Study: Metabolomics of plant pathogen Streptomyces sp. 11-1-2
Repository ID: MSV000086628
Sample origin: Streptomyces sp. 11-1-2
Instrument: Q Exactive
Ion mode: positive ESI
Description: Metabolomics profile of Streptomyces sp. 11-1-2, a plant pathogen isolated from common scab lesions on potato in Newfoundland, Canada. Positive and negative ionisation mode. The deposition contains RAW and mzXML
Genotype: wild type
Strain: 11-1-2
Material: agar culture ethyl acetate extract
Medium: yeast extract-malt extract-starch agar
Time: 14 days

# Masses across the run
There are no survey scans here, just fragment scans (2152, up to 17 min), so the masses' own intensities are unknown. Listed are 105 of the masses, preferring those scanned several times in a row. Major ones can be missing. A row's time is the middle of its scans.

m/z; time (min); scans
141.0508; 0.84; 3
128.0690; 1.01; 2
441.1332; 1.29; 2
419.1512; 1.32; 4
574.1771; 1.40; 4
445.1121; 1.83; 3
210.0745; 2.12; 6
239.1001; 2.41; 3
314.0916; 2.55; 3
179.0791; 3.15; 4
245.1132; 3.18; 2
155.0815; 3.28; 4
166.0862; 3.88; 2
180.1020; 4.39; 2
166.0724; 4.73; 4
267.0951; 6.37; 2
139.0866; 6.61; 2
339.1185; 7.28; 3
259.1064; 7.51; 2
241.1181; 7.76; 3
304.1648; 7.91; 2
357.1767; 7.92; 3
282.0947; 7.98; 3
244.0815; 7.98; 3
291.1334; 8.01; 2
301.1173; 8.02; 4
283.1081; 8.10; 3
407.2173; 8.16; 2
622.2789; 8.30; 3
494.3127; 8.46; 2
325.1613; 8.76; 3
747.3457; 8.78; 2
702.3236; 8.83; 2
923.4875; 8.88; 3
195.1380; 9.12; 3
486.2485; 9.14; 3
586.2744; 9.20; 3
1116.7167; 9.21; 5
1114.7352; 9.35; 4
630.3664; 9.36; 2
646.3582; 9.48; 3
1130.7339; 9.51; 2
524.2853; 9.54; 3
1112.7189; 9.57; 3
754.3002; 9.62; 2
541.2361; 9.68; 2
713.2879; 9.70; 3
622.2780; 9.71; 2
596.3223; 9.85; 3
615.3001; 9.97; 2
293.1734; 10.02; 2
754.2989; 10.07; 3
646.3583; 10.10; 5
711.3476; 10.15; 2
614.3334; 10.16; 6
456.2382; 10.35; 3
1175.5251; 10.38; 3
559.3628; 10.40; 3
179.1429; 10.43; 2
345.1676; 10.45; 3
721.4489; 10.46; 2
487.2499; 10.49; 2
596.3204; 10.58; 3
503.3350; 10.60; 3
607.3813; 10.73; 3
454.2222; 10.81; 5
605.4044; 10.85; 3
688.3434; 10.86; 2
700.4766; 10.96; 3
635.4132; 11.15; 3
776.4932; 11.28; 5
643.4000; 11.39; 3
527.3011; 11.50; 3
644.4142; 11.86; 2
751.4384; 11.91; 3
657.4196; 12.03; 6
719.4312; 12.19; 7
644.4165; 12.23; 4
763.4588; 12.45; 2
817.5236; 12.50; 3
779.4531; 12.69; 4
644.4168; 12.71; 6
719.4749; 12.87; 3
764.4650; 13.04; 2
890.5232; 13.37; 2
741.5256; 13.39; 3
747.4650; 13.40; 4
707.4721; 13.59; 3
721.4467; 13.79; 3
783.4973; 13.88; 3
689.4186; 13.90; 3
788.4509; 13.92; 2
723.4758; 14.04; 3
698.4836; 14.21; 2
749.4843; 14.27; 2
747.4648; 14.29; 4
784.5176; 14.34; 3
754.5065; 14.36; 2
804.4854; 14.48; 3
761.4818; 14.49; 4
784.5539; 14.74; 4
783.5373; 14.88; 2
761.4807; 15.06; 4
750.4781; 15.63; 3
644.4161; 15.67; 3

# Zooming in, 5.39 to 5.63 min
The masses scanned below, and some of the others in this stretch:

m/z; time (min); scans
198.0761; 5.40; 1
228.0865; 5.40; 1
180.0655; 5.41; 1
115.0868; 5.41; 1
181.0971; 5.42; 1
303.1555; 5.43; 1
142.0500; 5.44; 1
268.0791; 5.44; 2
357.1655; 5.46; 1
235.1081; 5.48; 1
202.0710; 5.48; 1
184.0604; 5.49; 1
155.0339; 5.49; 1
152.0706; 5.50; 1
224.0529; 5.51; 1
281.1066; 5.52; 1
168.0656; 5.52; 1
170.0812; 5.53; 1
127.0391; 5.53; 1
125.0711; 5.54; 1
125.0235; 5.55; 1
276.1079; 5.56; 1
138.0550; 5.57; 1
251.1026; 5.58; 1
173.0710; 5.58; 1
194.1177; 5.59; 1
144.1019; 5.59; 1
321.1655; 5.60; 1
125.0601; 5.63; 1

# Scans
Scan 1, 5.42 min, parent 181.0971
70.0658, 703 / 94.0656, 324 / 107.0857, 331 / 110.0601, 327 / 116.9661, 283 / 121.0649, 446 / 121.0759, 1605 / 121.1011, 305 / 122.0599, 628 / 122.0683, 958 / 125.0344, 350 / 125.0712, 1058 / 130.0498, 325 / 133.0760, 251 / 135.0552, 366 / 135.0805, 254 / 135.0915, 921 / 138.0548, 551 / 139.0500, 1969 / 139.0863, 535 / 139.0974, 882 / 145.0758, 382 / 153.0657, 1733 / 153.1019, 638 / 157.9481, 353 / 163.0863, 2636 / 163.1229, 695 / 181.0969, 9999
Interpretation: Composition C9H13N2O2+; not identified further.
Annotated peaks:
181.0969 C9H13N2O2+ precursor
163.0863 C9H11N2O+ loss of H2O
153.1019 C8H13N2O+ loss of CO
153.0657 C7H9N2O2+ loss of C2H4
145.0758 C9H9N2+ loss of 2 H2O
139.0863 C7H11N2O+ loss of C2H2O
139.0500 C6H7N2O2+ loss of C3H6
138.0548 C7H8NO2+ loss of C2H5N
135.0915 C8H11N2+ loss of CH2O2
135.0552 C7H7N2O+ loss of C2H6O
133.0760 C8H9N2+ loss of CH4O2
125.0712 C6H9N2O+ loss of C3H4O
125.0344 C5H5N2O2+ loss of C4H8
122.0599 C7H8NO+ loss of C2H5NO
121.0759 C7H9N2+ loss of C2H4O2
121.0649 C8H9O+ loss of CH4N2O
110.0601 C6H8NO+ loss of C3H5NO
107.0857 C8H11+ loss of CH2N2O2
94.0656 C6H8N+ loss of C3H5NO2
70.0658 C4H8N+

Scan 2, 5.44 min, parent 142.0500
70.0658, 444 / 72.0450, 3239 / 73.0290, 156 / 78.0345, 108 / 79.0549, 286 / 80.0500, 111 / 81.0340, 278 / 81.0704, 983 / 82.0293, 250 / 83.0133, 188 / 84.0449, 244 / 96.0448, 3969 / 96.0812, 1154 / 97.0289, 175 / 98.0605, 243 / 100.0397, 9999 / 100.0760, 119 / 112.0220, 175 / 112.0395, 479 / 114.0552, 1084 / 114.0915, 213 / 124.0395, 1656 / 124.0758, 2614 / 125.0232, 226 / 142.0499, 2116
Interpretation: Composition C6H8NO3+; not identified further.
Annotated peaks:
142.0499 C6H8NO3+ precursor
124.0395 C6H6NO2+ loss of H2O
114.0552 C5H8NO2+ loss of CO
112.0395 C5H6NO2+ loss of CH2O
100.0397 C4H6NO2+ loss of C2H2O
96.0448 C5H6NO+ loss of CH2O2
72.0450 C3H6NO+ loss of C3H2O2
70.0658 C4H8N+ loss of C2O3

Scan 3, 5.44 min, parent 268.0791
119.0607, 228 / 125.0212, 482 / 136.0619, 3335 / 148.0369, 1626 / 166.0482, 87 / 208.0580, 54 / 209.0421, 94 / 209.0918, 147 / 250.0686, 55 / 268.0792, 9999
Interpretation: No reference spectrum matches. No confident formula. Fragments with one fitting formula: 136.0619 C5H6N5+, 119.0607 C7H7N2+.

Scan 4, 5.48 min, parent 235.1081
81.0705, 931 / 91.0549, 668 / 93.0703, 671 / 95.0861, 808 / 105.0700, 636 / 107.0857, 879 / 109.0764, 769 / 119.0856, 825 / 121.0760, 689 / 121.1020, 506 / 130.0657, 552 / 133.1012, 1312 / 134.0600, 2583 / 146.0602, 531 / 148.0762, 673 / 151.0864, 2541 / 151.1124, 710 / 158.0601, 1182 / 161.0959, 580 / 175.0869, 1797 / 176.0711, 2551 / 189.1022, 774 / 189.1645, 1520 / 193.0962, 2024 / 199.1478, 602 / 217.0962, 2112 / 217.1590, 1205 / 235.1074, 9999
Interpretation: Composition C12H15N2O3+; not identified further.
Annotated peaks:
235.1074 C12H15N2O3+ precursor
189.1022 C11H13N2O+ loss of CH2O2
176.0711 C10H10NO2+ loss of C2H5NO
175.0869 C10H11N2O+ loss of C2H4O2
161.0959 C11H13O+ loss of CH2N2O2
158.0601 C10H8NO+ loss of C2H7NO2
151.1124 C10H15O+ loss of C2N2O2
151.0864 C8H11N2O+ loss of C4H4O2
148.0762 C9H10NO+ loss of C3H5NO2
146.0602 C9H8NO+ loss of C3H7NO2
134.0600 C8H8NO+
133.1012 C10H13+
130.0657 C9H8N+
121.1020 C9H13+
121.0760 C7H9N2+
119.0856 C9H11+
109.0764 C6H9N2+
107.0857 C8H11+
105.0700 C8H9+
95.0861 C7H11+
93.0703 C7H9+
91.0549 C7H7+
81.0705 C6H9+

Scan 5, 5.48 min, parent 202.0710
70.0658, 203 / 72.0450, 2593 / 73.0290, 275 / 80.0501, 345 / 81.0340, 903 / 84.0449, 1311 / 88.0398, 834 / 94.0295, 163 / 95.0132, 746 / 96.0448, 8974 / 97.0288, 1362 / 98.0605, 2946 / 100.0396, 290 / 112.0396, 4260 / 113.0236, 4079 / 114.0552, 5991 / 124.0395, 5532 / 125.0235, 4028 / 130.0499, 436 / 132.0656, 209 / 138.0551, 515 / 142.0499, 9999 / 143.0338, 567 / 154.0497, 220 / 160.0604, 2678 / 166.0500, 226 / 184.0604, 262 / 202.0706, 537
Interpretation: Composition C8H12NO5+; not identified further.
Ranked candidates:
CC(=O)NC1C(=O)OC(CO)C(O)C1O as [M+H-H2O]+, p=15%
CC(=O)NC1=CC(O)C(CO)OC1=O as [M+H]+, p=12%
CC(=O)NC1C2OCC(O2)C2OC12O as [M+H]+, p=5%
something else, p=68%
Annotated peaks:
202.0706 C8H12NO5+ precursor
160.0604 C6H10NO4+ loss of C2H2O
143.0338 C6H7O4+ loss of C2H5NO
142.0499 C6H8NO3+ loss of C2H4O2
138.0551 C7H8NO2+ loss of CH2O2 + H2O
130.0499 C5H8NO3+ loss of C3H4O2
125.0235 C6H5O3+ loss of C2H7NO2
124.0395 C6H6NO2+ loss of C2H6O3
114.0552 C5H8NO2+ loss of C3H4O3
113.0236 C5H5O3+ loss of C3H7NO2
112.0396 C5H6NO2+ loss of C3H6O3
98.0605 C5H8NO+
97.0288 C5H5O2+
96.0448 C5H6NO+
95.0132 C5H3O2+
88.0398 C3H6NO2+
84.0449 C4H6NO+
81.0340 C5H5O+
72.0450 C3H6NO+

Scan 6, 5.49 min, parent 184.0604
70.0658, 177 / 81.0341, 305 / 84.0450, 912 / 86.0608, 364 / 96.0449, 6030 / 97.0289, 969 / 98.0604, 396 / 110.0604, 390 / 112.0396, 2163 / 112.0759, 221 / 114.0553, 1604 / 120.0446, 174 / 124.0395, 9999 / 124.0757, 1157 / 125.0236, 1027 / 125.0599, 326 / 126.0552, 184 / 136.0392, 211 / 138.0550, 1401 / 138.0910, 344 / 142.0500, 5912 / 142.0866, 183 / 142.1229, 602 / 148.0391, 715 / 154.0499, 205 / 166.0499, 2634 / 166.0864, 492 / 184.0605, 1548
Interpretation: Composition C8H10NO4+; not identified further.
Annotated peaks:
184.0605 C8H10NO4+ precursor
166.0499 C8H8NO3+ loss of H2O
148.0391 C8H6NO2+ loss of 2 H2O
142.0500 C6H8NO3+ loss of C2H2O
138.0550 C7H8NO2+ loss of CH2O2
125.0236 C6H5O3+ loss of C2H5NO
124.0395 C6H6NO2+ loss of C2H4O2
114.0553 C5H8NO2+ loss of C3H2O2
112.0396 C5H6NO2+ loss of C3H4O2
97.0289 C5H5O2+ loss of C3H5NO2
96.0449 C5H6NO+ loss of C3H4O3
84.0450 C4H6NO+

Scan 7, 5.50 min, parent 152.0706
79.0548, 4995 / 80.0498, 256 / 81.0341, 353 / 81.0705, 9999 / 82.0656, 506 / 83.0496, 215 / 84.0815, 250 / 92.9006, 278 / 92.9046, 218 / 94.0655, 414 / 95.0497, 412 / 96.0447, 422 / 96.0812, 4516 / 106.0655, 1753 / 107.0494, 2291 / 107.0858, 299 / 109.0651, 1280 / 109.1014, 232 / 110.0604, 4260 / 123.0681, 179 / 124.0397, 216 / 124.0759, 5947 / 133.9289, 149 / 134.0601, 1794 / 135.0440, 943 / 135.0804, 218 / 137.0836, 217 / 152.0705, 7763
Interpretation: Composition C8H10NO2+; not identified further.
Annotated peaks:
152.0705 C8H10NO2+ precursor
135.0440 C8H7O2+ loss of NH3
134.0601 C8H8NO+ loss of H2O
124.0759 C7H10NO+ loss of CO
110.0604 C6H8NO+ loss of C2H2O
109.0651 C7H9O+ loss of HNCO
107.0494 C7H7O+ loss of CH3NO
106.0655 C7H8N+ loss of CH2O2
96.0812 C6H10N+ loss of C2O2
96.0447 C5H6NO+ loss of C3H4O
95.0497 C6H7O+ loss of C2H3NO
94.0655 C6H8N+ loss of C2H2O2
82.0656 C5H8N+ loss of C3H2O2
81.0705 C6H9+ loss of C2HNO2
79.0548 C6H7+ loss of C2H3NO2

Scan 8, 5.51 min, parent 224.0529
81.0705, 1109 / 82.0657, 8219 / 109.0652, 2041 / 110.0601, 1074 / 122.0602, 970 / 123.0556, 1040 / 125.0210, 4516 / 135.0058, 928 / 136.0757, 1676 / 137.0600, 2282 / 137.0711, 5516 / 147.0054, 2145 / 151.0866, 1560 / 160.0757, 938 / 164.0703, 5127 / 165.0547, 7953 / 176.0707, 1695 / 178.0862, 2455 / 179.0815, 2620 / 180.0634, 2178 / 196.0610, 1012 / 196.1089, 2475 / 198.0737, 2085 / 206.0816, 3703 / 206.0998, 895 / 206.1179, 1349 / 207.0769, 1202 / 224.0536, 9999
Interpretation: Composition C8H11NNaO5+; not identified further. This ion alone may not settle the call.

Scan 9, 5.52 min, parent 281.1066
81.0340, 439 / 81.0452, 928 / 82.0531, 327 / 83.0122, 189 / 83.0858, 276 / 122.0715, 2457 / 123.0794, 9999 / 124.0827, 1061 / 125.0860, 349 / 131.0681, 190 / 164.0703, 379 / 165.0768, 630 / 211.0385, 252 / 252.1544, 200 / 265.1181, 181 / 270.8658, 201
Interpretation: Tentatively Cc1ncc(Cn2c(C)c(CCO)sc2=O)c(N)n1 (C12H16N4O2S, [M+H]+).
Ranked candidates for C12H16N4O2S [M+H]+:
Cc1ncc(Cn2c(C)c(CCO)sc2=O)c(N)n1, p=65%
something else, p=35%
Annotated peaks:
165.0768 C7H9N4O+
123.0794 C6H9N3+•
122.0715 C6H8N3+
81.0452 C4H5N2+
81.0340 C5H5O+

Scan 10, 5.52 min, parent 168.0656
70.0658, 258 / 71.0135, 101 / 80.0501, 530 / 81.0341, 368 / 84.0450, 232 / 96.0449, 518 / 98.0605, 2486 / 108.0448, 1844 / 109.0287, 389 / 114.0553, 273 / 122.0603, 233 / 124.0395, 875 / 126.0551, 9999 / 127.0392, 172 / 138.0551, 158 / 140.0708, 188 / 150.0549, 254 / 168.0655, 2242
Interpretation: Composition C8H10NO3+; not identified further.
Annotated peaks:
168.0655 C8H10NO3+ precursor
126.0551 C6H8NO2+ loss of C2H2O
124.0395 C6H6NO2+ loss of C2H4O
108.0448 C6H6NO+ loss of C2H4O2
98.0605 C5H8NO+ loss of C3H2O2
96.0449 C5H6NO+ loss of C3H4O2
80.0501 C5H6N+ loss of C3H4O3

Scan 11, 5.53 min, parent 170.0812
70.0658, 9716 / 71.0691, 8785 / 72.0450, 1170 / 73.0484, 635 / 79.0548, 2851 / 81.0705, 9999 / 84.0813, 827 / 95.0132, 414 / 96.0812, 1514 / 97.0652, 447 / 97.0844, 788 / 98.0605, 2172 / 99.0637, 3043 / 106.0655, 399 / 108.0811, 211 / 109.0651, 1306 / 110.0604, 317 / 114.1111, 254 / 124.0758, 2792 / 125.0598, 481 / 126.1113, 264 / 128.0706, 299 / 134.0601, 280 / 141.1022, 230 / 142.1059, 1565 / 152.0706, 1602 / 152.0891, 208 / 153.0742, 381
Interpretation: Composition C8H12NO3+; not identified further.
Annotated peaks:
152.0706 C8H10NO2+ loss of H2O
125.0598 C7H9O2+ loss of CH3NO
124.0758 C7H10NO+ loss of CH2O2
109.0651 C7H9O+ loss of CH3NO2
98.0605 C5H8NO+ loss of C3H4O2
97.0652 C6H9O+ loss of C2H3NO2
96.0812 C6H10N+ loss of C2H2O3
95.0132 C5H3O2+ loss of C3H9NO
84.0813 C5H10N+ loss of C3H2O3
81.0705 C6H9+ loss of C2H3NO3
79.0548 C6H7+ loss of C2H5NO3
72.0450 C3H6NO+ loss of C5H6O2
70.0658 C4H8N+

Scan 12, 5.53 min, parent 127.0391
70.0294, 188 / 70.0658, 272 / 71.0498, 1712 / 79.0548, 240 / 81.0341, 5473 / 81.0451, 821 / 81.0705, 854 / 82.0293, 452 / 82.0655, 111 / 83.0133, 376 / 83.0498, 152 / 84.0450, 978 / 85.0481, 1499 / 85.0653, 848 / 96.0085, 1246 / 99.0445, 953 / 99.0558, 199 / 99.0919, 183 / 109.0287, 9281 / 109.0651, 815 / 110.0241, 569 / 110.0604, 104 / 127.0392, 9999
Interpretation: Composition C6H7O3+; not identified further. Possibly formed in the source.
Annotated peaks:
127.0392 C6H7O3+ precursor
109.0287 C6H5O2+ loss of H2O
99.0445 C5H7O2+ loss of CO
83.0133 C4H3O2+ loss of C2H4O
81.0341 C5H5O+ loss of CH2O2
71.0498 C4H7O+ loss of C2O2

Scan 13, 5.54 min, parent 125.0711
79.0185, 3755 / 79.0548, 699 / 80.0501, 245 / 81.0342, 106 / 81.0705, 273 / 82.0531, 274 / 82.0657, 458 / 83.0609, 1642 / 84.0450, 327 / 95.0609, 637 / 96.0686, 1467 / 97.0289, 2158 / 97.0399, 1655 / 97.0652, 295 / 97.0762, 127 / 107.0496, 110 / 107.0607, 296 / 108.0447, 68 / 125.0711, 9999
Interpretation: Composition C6H9N2O+; not identified further.
Ranked candidates for C6H8N2O [M+H]+:
Cn1cnc(CC=O)c1, p=12%
something else, p=88%
Annotated peaks:
125.0711 C6H9N2O+ precursor
107.0607 C6H7N2+ loss of H2O
97.0399 C4H5N2O+ loss of C2H4
95.0609 C5H7N2+ loss of CH2O
84.0450 C4H6NO+ loss of C2H3N
83.0609 C4H7N2+ loss of C2H2O
82.0657 C5H8N+ loss of HNCO
80.0501 C5H6N+ loss of CH3NO
79.0185 C5H3O+ loss of CH6N2

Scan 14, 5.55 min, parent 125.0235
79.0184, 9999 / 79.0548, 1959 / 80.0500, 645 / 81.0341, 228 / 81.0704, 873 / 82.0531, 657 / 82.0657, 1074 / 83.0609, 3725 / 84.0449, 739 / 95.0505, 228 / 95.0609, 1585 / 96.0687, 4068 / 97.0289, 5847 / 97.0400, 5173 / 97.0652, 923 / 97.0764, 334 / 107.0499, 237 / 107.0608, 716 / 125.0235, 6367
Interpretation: Best ion formula, uncertain: C6H5O3+.

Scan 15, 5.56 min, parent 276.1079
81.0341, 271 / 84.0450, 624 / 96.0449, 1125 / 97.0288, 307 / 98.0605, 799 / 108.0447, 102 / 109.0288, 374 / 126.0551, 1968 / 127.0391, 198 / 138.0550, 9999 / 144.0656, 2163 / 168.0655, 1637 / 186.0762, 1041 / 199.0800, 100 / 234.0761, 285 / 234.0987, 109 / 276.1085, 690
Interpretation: Composition C11H18NO7+; not identified further. Class: Organooxygen compounds.
Annotated peaks:
276.1085 C11H18NO7+ precursor
186.0762 C8H12NO4+ loss of C3H6O3
168.0655 C8H10NO3+
144.0656 C6H10NO3+
138.0550 C7H8NO2+
126.0551 C6H8NO2+
98.0605 C5H8NO+
96.0449 C5H6NO+
84.0450 C4H6NO+

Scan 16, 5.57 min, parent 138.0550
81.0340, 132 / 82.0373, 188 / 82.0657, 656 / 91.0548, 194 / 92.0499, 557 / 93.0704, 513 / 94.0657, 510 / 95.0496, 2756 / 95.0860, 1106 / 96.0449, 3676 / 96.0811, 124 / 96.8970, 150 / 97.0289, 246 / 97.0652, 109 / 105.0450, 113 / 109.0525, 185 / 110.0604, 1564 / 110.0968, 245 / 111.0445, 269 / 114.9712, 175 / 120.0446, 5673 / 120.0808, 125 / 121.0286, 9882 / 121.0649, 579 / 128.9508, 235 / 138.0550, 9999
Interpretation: Composition C7H8NO2+; not identified further.
Annotated peaks:
138.0550 C7H8NO2+ precursor
121.0286 C7H5O2+ loss of NH3
120.0446 C7H6NO+ loss of H2O
110.0604 C6H8NO+ loss of CO
96.0449 C5H6NO+ loss of C2H2O
95.0496 C6H7O+ loss of HNCO
94.0657 C6H8N+ loss of CO2
92.0499 C6H6N+ loss of CH2O2
82.0657 C5H8N+ loss of C2O2

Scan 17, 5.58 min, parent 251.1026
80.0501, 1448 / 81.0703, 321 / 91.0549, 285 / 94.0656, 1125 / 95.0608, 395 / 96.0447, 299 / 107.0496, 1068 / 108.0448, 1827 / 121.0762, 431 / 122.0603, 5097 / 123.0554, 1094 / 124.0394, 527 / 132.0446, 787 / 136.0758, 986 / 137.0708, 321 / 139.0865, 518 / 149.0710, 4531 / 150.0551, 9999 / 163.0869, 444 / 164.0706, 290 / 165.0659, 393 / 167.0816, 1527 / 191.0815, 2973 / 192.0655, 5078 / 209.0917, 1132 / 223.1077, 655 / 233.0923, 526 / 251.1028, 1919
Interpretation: C12H15N2O4+; most likely C12H14N2O4 as [M+H]+. No structure assigned.
Annotated peaks:
251.1028 C12H15N2O4+ precursor
233.0923 C12H13N2O3+ loss of H2O
223.1077 C11H15N2O3+ loss of CO
209.0917 C10H13N2O3+ loss of C2H2O
192.0655 C10H10NO3+ loss of C2H5NO
191.0815 C10H11N2O2+ loss of C2H4O2
167.0816 C8H11N2O2+ loss of C4H4O2
163.0869 C9H11N2O+ loss of C3H4O3
150.0551 C8H8NO2+
149.0710 C8H9N2O+
139.0865 C7H11N2O+
136.0758 C8H10NO+
132.0446 C8H6NO+
124.0394 C6H6NO2+
123.0554 C6H7N2O+
122.0603 C7H8NO+
121.0762 C7H9N2+
108.0448 C6H6NO+
107.0496 C7H7O+
94.0656 C6H8N+
80.0501 C5H6N+

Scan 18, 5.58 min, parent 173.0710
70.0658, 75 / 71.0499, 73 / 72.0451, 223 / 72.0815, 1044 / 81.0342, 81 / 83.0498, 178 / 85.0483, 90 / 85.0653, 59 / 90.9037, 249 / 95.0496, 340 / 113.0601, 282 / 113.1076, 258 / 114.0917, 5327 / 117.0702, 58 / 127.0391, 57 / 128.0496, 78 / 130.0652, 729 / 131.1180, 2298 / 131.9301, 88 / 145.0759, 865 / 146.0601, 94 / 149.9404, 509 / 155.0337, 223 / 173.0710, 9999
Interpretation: Best ion formula, uncertain: C10H9N2O+. This spectrum alone may not be enough to confirm it.

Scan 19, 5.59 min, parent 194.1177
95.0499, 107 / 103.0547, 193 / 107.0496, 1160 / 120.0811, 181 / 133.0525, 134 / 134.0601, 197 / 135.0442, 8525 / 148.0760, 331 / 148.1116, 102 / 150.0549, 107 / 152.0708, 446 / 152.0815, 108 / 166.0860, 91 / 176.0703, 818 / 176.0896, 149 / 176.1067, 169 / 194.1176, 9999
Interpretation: Composition C11H16NO2+; not identified further.
Annotated peaks:
194.1176 C11H16NO2+ precursor
152.0708 C8H10NO2+ loss of C3H6
135.0442 C8H7O2+ loss of C3H9N
107.0496 C7H7O+ loss of C4H9NO

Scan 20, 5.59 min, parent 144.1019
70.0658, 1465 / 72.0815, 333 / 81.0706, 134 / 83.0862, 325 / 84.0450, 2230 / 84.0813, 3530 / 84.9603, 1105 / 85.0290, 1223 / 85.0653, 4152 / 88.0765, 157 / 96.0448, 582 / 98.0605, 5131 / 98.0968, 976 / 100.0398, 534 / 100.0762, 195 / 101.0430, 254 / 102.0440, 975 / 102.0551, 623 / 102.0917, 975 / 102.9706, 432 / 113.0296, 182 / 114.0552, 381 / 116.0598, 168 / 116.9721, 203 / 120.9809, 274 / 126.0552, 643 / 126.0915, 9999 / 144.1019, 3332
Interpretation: Composition C7H14NO2+; not identified further.
Annotated peaks:
144.1019 C7H14NO2+ precursor
126.0915 C7H12NO+ loss of H2O
102.0917 C5H12NO+ loss of C2H2O
102.0551 C4H8NO2+ loss of C3H6
100.0398 C4H6NO2+ loss of C3H8
98.0968 C6H12N+ loss of CH2O2
98.0605 C5H8NO+ loss of C2H6O
96.0448 C5H6NO+
85.0653 C5H9O+ loss of C2H5NO
85.0290 C4H5O2+ loss of C3H9N
84.0813 C5H10N+ loss of C2H4O2
84.0450 C4H6NO+ loss of C3H8O
70.0658 C4H8N+ loss of C3H6O2

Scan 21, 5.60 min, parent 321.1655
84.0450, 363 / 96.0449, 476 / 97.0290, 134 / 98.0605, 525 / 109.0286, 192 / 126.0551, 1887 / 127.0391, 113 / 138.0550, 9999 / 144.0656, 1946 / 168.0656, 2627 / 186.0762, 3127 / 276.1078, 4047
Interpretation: Composition C13H25N2O7+; not identified further. Class: Organooxygen compounds.
Annotated peaks:
276.1078 C11H18NO7+ loss of C2H7N
186.0762 C8H12NO4+
168.0656 C8H10NO3+
144.0656 C6H10NO3+
138.0550 C7H8NO2+
126.0551 C6H8NO2+
98.0605 C5H8NO+
96.0449 C5H6NO+

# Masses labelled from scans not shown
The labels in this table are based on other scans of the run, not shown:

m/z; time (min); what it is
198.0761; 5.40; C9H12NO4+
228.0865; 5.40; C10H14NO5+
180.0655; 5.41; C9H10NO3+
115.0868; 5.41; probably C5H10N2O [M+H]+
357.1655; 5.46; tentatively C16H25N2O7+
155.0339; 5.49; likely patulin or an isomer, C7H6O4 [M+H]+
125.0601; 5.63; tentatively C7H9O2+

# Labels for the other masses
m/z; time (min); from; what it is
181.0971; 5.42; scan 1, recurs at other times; C9H13N2O2+ (perhaps background, or a peak's tail)
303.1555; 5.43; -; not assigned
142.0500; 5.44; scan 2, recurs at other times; C6H8NO3+ (perhaps background, or a peak's tail)
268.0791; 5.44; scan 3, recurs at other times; not assigned (perhaps background, or a peak's tail)
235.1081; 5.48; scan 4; C12H15N2O3+
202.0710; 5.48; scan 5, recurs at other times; C8H12NO5+ (perhaps background, or a peak's tail)
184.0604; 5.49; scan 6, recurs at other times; C8H10NO4+ (perhaps background, or a peak's tail)
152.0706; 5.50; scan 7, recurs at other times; C8H10NO2+ (perhaps background, or a peak's tail)
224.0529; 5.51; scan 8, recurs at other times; probably C8H11NNaO5+ (perhaps background, or a peak's tail)
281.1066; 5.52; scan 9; tentatively Cc1ncc(Cn2c(C)c(CCO)sc2=O)c(N)n1, C12H16N4O2S [M+H]+
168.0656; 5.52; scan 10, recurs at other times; C8H10NO3+ (perhaps background, or a peak's tail)
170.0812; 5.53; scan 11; C8H12NO3+
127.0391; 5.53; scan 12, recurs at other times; probably C6H7O3+ (perhaps background, or a peak's tail)
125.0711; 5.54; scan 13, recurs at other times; C6H9N2O+ (perhaps background, or a peak's tail)
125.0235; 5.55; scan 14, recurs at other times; tentatively C6H5O3+ (perhaps background, or a peak's tail)
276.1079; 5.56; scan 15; C11H18NO7+
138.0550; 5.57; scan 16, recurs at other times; C7H8NO2+ (perhaps background, or a peak's tail)
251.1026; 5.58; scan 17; probably C12H14N2O4 [M+H]+
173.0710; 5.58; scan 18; tentatively C10H9N2O+
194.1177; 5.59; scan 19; C11H16NO2+
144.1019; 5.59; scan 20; C7H14NO2+
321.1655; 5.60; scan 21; C13H25N2O7+